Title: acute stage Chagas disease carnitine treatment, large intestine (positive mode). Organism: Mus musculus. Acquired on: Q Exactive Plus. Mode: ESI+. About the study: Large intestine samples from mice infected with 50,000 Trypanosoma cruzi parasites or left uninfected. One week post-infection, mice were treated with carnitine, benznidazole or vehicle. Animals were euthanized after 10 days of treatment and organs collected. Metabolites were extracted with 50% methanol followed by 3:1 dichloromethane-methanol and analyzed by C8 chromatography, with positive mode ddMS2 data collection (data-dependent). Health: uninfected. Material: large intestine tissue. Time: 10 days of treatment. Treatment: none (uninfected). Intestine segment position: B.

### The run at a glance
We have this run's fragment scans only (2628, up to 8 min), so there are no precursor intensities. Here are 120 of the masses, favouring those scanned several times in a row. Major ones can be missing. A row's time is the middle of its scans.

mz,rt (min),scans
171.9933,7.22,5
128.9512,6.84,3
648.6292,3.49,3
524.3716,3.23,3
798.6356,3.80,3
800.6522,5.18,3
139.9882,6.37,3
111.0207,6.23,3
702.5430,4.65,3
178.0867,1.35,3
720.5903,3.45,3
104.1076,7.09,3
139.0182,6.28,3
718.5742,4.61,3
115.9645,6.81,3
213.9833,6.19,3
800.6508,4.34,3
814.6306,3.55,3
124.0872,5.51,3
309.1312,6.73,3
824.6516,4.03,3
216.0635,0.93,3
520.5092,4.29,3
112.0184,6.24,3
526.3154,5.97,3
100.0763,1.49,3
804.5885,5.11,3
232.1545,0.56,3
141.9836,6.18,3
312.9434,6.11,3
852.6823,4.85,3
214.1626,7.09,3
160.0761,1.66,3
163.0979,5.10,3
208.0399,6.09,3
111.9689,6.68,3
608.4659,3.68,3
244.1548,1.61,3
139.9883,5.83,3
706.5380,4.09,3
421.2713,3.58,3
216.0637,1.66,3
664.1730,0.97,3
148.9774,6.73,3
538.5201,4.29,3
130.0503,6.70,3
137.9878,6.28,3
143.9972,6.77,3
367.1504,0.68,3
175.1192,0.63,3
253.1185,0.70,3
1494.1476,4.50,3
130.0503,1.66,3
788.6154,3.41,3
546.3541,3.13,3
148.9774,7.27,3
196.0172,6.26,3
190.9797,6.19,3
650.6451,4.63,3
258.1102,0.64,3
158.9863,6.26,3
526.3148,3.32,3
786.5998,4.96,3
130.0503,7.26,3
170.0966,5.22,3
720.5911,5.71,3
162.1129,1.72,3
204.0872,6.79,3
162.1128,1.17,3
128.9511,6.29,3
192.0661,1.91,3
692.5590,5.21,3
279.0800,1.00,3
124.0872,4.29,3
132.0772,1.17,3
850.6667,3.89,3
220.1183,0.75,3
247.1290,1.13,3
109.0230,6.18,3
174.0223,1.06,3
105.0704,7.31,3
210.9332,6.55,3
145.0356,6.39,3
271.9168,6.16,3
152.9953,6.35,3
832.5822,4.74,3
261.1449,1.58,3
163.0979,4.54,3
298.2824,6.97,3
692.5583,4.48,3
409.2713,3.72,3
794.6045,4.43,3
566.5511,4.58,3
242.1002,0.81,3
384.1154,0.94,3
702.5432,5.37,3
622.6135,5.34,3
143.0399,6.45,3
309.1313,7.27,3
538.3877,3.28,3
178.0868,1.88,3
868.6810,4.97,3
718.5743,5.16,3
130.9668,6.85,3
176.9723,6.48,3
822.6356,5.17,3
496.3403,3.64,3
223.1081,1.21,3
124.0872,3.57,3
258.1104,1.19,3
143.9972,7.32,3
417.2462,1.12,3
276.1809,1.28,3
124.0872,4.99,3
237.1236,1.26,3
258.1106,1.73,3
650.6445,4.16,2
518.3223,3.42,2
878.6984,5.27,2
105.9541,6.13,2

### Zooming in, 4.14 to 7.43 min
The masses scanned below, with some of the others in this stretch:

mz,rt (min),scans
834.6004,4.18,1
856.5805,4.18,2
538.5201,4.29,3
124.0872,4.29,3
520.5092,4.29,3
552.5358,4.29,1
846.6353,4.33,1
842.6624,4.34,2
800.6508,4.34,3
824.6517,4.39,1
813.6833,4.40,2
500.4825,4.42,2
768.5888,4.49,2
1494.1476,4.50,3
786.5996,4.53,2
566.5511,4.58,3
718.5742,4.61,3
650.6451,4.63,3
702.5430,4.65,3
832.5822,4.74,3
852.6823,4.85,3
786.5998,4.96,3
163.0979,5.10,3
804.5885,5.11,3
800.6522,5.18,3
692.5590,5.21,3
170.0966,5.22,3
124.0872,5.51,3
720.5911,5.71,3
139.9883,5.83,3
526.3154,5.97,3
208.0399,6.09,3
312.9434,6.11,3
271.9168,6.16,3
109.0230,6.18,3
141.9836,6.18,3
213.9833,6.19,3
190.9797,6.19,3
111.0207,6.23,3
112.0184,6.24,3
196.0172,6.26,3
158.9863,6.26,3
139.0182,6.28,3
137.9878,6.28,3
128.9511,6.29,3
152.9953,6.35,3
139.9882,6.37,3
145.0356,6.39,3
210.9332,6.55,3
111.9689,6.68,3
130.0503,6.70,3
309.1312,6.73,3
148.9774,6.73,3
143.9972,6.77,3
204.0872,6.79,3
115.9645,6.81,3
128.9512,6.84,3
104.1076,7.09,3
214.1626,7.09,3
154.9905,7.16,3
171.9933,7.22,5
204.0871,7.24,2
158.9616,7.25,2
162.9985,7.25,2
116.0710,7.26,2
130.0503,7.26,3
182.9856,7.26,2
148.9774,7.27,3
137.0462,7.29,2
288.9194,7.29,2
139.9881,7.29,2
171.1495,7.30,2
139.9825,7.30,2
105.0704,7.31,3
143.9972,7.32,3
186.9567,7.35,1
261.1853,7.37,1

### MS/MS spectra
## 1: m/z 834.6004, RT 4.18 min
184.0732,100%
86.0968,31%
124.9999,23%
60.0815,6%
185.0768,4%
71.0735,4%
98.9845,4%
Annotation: PC 40:6, C48H84NO8P, [M+H]+; phosphatidylcholine by its class-specific fragments.
Peaks:
- 60.0815 C3H10N+
- 86.0968 C5H12N+
- 124.9999 C2H6O4P+
- 184.0732 C5H15NO4P+

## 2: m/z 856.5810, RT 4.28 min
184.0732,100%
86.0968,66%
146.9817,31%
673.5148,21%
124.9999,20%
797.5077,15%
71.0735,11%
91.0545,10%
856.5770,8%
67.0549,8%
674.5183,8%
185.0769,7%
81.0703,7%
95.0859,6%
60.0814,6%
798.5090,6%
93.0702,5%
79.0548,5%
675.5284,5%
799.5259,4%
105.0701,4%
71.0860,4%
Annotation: Comes out with scan 1, and the two masses fit one molecule, C48H84NO8P, as [M+H]+ there and [M+Na]+ here. The ion is then C48H84NNaO8P+.
Peaks:
- 60.0814 C3H10N+
- 67.0549 C5H7+
- 79.0548 C6H7+
- 81.0703 C6H9+
- 86.0968 C5H12N+
- 91.0545 C7H7+
- 93.0702 C7H9+
- 95.0859 C7H11+
- 105.0701 C8H9+
- 146.9817 C2H5NaO4P+
- 797.5077 C45H75NaO8P+ (loss of C3H9N)
- 799.5259 C45H77NaO8P+ (loss of C3H7N)
- 856.5770 C48H84NNaO8P+ precursor

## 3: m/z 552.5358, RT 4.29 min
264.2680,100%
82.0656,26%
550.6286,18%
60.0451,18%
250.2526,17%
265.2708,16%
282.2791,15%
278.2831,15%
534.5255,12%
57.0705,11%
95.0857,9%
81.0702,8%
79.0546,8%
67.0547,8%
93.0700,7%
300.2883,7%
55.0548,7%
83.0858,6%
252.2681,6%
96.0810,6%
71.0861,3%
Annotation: Level 3: Cer 18:1;O2/17:0 | C35H69NO3 | [M+H]+.
Peaks:
- 55.0548 C4H7+
- 57.0705 C4H9+
- 60.0451 C2H6NO+
- 67.0547 C5H7+
- 79.0546 C6H7+
- 81.0702 C6H9+
- 82.0656 C5H8N+
- 83.0858 C6H11+
- 93.0700 C7H9+
- 95.0857 C7H11+
- 96.0810 C6H10N+
- 250.2526 C17H32N+
- 252.2681 C17H34N+
- 264.2680 C18H34N+
- 282.2791 C18H36NO+
- 534.5255 C35H68NO2+ (loss of H2O)

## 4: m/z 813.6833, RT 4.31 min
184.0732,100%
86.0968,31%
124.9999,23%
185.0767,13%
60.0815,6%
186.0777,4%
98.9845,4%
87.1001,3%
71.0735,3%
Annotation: Fragments are those of a sphingomyelin. Mass fits SM 42:2;O2, C47H93N2O6P, as [M+H]+. Only the total of carbons and double bonds is known.
Peaks:
- 60.0815 C3H10N+
- 86.0968 C5H12N+
- 124.9999 C2H6O4P+
- 184.0732 C5H15NO4P+

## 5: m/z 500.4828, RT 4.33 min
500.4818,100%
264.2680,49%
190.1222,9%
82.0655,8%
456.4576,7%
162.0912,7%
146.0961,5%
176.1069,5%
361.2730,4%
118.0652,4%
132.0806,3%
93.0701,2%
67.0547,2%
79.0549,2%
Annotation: Likely formula C34H65NO3 ([M+H-2H2O]+, ion C34H62NO+). (p = 0.97).
Peaks:
- 67.0547 C5H7+
- 82.0655 C5H8N+
- 93.0701 C7H9+
- 118.0652 C8H8N+
- 132.0806 C9H10N+
- 146.0961 C10H12N+
- 162.0912 C10H12NO+
- 176.1069 C11H14NO+
- 190.1222 C12H16NO+
- 264.2680 C18H34N+
- 456.4576 C32H58N+ (loss of C2H4O)
- 500.4818 C34H62NO+ precursor

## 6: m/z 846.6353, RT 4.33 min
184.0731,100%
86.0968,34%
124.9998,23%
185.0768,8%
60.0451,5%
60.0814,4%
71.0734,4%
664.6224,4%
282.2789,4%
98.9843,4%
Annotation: Ion formula C48H90NNaO7P+; adduct and structure open. (p = 0.92). Likely class: Glycerophospholipids. This ion alone may not settle the call.
Peaks:
- 60.0451 C2H6NO+
- 60.0814 C3H10N+
- 86.0968 C5H12N+

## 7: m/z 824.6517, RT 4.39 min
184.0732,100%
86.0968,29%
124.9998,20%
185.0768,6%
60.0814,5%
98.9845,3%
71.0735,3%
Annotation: [M+H]+ of PC O-40:4, C48H90NO7P (rule-based lipid annotation).
Peaks:
- 60.0814 C3H10N+
- 86.0968 C5H12N+
- 124.9998 C2H6O4P+
- 184.0732 C5H15NO4P+

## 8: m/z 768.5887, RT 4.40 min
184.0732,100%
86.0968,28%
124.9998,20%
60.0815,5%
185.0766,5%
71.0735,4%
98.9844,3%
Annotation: ether phosphatidylcholine; PC O-36:4; C44H82NO7P; [M+H]+.
Peaks:
- 60.0815 C3H10N+
- 86.0968 C5H12N+
- 124.9998 C2H6O4P+
- 184.0732 C5H15NO4P+

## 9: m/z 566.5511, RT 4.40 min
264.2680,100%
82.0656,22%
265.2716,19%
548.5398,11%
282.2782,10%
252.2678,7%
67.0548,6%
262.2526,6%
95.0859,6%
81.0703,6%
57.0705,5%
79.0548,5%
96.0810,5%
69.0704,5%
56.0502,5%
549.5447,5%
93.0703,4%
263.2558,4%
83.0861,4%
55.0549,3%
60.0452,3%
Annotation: Cer 18:1;O2/18:0, C36H71NO3, [M+H]+; ceramide by its class-specific fragments.
Peaks:
- 56.0502 C3H6N+
- 57.0705 C4H9+
- 67.0548 C5H7+
- 69.0704 C5H9+
- 79.0548 C6H7+
- 81.0703 C6H9+
- 82.0656 C5H8N+
- 93.0703 C7H9+
- 95.0859 C7H11+
- 96.0810 C6H10N+
- 262.2526 C18H32N+
- 264.2680 C18H34N+
- 548.5398 C36H70NO2+ (loss of H2O)

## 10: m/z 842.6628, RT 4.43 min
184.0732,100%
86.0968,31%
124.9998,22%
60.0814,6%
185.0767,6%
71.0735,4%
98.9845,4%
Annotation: Level 3: PC 40:2 | C48H92NO8P | [M+H]+.
Peaks:
- 60.0814 C3H10N+
- 86.0968 C5H12N+
- 124.9998 C2H6O4P+
- 184.0732 C5H15NO4P+

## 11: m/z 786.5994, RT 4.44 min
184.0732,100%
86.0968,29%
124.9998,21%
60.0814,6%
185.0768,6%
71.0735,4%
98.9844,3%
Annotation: Lipid: PC 36:2 (C44H84NO8P, [M+H]+).
Peaks:
- 60.0814 C3H10N+
- 86.0968 C5H12N+
- 124.9998 C2H6O4P+
- 184.0732 C5H15NO4P+

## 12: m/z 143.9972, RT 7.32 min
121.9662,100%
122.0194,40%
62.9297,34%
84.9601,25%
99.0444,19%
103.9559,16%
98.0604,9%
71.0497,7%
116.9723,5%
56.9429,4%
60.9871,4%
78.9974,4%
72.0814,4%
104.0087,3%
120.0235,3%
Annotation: Likely inorganic or metal-containing ion. A better scan would help confirm this. (p = 0.78)

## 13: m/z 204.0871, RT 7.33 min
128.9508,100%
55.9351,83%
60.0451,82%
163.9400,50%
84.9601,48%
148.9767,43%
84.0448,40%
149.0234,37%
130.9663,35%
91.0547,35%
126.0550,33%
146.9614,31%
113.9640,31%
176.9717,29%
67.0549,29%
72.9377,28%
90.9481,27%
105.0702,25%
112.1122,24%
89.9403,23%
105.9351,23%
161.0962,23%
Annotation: Best ion formula, uncertain: C8H14NO5+. A better scan would help confirm this. Much of the strong signal is not assigned to this ion.

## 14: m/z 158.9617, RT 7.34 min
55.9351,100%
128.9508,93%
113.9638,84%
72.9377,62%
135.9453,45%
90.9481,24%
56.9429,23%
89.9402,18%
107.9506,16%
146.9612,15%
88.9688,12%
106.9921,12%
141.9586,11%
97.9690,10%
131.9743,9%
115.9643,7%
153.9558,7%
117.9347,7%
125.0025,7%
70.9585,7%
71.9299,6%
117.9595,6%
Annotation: Likely salt cluster ion. (p = 0.80)

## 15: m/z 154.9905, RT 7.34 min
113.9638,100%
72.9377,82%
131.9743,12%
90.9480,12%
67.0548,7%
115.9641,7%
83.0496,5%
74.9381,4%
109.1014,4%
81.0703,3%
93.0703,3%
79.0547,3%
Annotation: Probably not a sample metabolite as such: iron adduct ion, FeC4H7N2O+. (p = 0.94)

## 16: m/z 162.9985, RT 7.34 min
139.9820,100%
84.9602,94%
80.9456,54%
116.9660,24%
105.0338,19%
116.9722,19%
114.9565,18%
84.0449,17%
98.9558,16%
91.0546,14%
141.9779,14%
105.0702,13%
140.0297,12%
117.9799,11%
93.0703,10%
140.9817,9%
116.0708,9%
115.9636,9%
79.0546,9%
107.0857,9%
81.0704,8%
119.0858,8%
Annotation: Likely inorganic or metal-containing ion. (p = 0.80)

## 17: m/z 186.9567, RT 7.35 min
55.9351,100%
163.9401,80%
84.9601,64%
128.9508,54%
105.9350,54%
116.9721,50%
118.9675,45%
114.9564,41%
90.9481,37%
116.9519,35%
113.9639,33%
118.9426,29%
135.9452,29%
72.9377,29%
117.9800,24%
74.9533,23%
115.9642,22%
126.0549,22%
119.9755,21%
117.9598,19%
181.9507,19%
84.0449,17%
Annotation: Likely inorganic or metal-containing ion. (p = 0.80)

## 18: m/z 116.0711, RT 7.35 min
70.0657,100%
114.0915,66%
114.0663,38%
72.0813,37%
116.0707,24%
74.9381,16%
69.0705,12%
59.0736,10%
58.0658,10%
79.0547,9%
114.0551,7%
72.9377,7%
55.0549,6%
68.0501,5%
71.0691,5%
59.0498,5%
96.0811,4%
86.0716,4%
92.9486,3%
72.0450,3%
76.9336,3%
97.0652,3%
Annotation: Likely formula C5H9NO2 ([M+H]+, ion C5H10NO2+). (p = 0.86).
Ranked candidates for C5H9NO2 [M+H]+:
- Proline, O=C(O)C1CCCN1, p=38%
- Allylglycine, C=CCC(N)C(=O)O, p=7%
- not listed, p=55%
Peaks:
- 55.0549 C4H7+ (loss of CH3NO2)
- 58.0658 C3H8N+ (loss of C2H2O2)
- 59.0498 C3H7O+ (loss of C2H3NO)
- 68.0501 C4H6N+ (loss of CH4O2)
- 70.0657 C4H8N+ (loss of CH2O2)
- 72.0813 C4H10N+ (loss of CO2)
- 116.0707 C5H10NO2+ precursor

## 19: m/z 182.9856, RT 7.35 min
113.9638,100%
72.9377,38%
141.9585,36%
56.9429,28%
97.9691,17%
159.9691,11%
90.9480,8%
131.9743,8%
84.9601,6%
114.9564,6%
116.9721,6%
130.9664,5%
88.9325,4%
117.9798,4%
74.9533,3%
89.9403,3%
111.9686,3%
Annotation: Likely inorganic or metal-containing ion. (p = 0.80)

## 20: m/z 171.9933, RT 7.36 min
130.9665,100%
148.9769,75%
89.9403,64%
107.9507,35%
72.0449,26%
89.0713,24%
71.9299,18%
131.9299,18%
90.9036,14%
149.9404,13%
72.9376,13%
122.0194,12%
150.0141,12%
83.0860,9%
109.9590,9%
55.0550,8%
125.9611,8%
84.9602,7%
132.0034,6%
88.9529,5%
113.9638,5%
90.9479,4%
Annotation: Likely inorganic or metal-containing ion. (p = 0.80)

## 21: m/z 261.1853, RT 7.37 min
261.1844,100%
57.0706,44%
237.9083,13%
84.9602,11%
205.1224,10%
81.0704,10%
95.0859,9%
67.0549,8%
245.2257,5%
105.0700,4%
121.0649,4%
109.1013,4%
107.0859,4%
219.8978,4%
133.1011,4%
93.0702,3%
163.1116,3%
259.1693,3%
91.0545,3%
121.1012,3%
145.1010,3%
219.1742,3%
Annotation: Best ion formula, uncertain: C17H25O2+. (p = 0.86).
Ranked candidates for C17H24O2 [M+H]+:
- CC#CC1(O)C=C(C(C)(C)C)C(=O)C(C(C)(C)C)=C1, p=19%
- 4-methyl-3,5,5-tris(2-methylprop-2-enyl)furan-2-one, C=C(C)CC1=C(C)C(CC(=C)C)(CC(=C)C)OC1=O, p=3%
- not listed, p=78%
Peaks:
- 57.0706 C4H9+
- 67.0549 C5H7+
- 81.0704 C6H9+
- 91.0545 C7H7+
- 93.0702 C7H9+
- 95.0859 C7H11+
- 105.0700 C8H9+
- 107.0859 C8H11+
- 109.1013 C8H13+
- 121.0649 C8H9O+
- 121.1012 C9H13+
- 133.1011 C10H13+
- 145.1010 C11H13+
- 163.1116 C11H15O+ (loss of C6H10O)
- 205.1224 C13H17O2+ (loss of C4H8)
- 219.1742 C15H23O+ (loss of C2H2O)
- 261.1844 C17H25O2+ precursor

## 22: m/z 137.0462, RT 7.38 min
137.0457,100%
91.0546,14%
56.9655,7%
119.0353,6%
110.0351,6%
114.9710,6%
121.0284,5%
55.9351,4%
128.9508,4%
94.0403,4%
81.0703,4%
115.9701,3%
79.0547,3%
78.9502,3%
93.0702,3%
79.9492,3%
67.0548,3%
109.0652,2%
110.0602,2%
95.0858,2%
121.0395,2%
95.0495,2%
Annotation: Likely formula C5H4N4O ([M+H]+, ion C5H5N4O+).

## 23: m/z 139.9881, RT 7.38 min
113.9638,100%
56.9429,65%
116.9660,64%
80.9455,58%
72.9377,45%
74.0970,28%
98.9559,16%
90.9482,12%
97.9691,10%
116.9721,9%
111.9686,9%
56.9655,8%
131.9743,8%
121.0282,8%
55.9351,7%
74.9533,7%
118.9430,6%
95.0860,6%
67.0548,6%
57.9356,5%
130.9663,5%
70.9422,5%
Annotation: Likely inorganic or metal-containing ion. (p = 0.80)

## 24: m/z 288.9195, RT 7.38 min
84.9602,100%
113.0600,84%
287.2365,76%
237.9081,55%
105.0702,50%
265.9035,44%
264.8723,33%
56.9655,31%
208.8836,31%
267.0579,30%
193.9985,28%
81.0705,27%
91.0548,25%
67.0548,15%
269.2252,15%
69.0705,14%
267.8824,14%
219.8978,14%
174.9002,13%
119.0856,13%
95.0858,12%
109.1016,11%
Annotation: Likely inorganic or metal-containing ion. A better scan would help confirm this. (p = 0.78)

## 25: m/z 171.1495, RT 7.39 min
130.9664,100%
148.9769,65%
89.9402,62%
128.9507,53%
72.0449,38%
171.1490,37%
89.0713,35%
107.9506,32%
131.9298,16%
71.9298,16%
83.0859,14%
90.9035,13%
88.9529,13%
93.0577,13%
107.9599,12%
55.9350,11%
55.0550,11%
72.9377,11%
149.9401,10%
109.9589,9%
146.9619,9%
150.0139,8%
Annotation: Best ion formula, uncertain: C9H19N2O+. The call may need more than this one scan. Much of the strong signal is not assigned to this ion.

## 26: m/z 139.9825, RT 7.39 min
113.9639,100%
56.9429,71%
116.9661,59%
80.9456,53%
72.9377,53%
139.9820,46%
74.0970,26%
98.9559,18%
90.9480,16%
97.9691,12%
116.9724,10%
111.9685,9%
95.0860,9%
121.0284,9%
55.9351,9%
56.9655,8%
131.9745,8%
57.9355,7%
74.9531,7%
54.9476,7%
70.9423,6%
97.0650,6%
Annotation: Likely inorganic or metal-containing ion. (p = 0.80)

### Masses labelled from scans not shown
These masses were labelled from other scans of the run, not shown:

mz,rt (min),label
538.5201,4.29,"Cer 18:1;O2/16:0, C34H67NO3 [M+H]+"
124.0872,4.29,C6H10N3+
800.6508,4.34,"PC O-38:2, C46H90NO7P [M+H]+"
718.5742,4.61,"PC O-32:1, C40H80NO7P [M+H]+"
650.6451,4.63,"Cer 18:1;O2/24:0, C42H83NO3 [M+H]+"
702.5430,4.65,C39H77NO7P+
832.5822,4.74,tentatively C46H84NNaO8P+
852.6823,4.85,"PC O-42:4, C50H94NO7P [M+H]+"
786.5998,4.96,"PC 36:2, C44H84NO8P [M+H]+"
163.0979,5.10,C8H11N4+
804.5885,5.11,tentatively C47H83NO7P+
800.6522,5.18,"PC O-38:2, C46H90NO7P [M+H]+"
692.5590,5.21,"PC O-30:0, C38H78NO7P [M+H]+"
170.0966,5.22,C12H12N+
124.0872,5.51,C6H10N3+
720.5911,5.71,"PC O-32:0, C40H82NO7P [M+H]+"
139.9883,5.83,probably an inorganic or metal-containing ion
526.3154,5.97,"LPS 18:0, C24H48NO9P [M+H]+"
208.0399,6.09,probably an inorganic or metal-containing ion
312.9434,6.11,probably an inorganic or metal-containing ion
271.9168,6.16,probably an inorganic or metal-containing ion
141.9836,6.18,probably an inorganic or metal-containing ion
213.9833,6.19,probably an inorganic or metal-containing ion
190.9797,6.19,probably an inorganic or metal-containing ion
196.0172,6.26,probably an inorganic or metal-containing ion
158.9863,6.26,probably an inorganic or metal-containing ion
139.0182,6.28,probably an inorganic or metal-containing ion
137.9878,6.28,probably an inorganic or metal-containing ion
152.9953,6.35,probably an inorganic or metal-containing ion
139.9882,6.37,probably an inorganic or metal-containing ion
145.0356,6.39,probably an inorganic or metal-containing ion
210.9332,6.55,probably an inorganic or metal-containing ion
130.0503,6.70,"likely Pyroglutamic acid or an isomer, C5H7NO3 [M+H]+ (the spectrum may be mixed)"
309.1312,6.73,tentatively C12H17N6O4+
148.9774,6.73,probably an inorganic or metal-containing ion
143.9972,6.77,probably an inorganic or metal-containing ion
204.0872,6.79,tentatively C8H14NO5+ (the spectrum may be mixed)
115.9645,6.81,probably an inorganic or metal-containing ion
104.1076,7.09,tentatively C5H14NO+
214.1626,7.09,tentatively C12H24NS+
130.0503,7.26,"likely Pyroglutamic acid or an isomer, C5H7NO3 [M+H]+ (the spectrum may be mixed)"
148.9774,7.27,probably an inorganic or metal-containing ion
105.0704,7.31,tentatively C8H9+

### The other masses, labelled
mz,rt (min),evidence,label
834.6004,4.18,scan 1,"PC 40:6, C48H84NO8P [M+H]+"
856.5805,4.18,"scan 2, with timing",probably [M+Na]+ of the molecule that gives 834.6004 (PC 40:6)
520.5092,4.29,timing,probably [M+H-H2O]+ of the molecule that gives 538.5201 (Cer 18:1;O2/16:0)
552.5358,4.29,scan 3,"Cer 18:1;O2/17:0, C35H69NO3 [M+H]+"
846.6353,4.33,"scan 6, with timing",probably [M+Na]+ of the molecule that gives 824.6517 (PC O-40:4)
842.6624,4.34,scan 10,"PC 40:2, C48H92NO8P [M+H]+"
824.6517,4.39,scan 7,"PC O-40:4, C48H90NO7P [M+H]+"
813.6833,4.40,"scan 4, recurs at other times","SM 42:2;O2, C47H93N2O6P [M+H]+ (perhaps background, or a peak's tail)"
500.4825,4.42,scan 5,probably C34H65NO3 [M+H-2H2O]+
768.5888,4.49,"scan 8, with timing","PC O-36:4, C44H82NO7P [M+H]+, though it may just be [M+H-H2O]+ of the molecule that gives 786.5996 (PC 36:2)"
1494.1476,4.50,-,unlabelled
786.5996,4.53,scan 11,"PC 36:2, C44H84NO8P [M+H]+"
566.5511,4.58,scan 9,"Cer 18:1;O2/18:0, C36H71NO3 [M+H]+"
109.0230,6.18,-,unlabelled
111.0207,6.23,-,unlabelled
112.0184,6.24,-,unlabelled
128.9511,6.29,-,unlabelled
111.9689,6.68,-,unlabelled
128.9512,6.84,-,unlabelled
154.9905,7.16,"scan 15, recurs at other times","probably an iron adduct ion (perhaps background, or a peak's tail)"
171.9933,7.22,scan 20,probably an inorganic or metal-containing ion
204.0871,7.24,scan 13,tentatively C8H14NO5+ (the spectrum may be mixed)
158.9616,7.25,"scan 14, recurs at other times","probably a salt cluster ion (perhaps background, or a peak's tail)"
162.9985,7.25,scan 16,probably an inorganic or metal-containing ion
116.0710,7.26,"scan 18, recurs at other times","probably C5H9NO2 [M+H]+ (perhaps background, or a peak's tail)"
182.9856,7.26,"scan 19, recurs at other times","probably an inorganic or metal-containing ion (perhaps background, or a peak's tail)"
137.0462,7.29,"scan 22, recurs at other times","probably C5H4N4O [M+H]+ (perhaps background, or a peak's tail)"
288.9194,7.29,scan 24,probably an inorganic or metal-containing ion
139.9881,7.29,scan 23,probably an inorganic or metal-containing ion
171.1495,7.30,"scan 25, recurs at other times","tentatively C9H19N2O+ (the spectrum may be mixed) (perhaps background, or a peak's tail)"
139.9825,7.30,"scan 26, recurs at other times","probably an inorganic or metal-containing ion (perhaps background, or a peak's tail)"
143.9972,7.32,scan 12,probably an inorganic or metal-containing ion
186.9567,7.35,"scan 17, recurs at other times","probably an inorganic or metal-containing ion (perhaps background, or a peak's tail)"
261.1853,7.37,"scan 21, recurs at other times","tentatively C17H25O2+ (perhaps background, or a peak's tail)"

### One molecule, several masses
- At 4.18 min, 2 masses probably come from one molecule, PC 40:6 (C48H84NO8P): 834.6004 [M+H]+ and 856.5805 [M+Na]+.
- At 4.29 min, 2 masses probably come from one molecule, Cer 18:1;O2/16:0 (C34H67NO3): 538.5201 [M+H]+ and 520.5092 [M+H-H2O]+.
- At 4.39 min, 2 masses probably come from one molecule, PC O-40:4 (C48H90NO7P): 824.6517 [M+H]+ and 846.6353 [M+Na]+.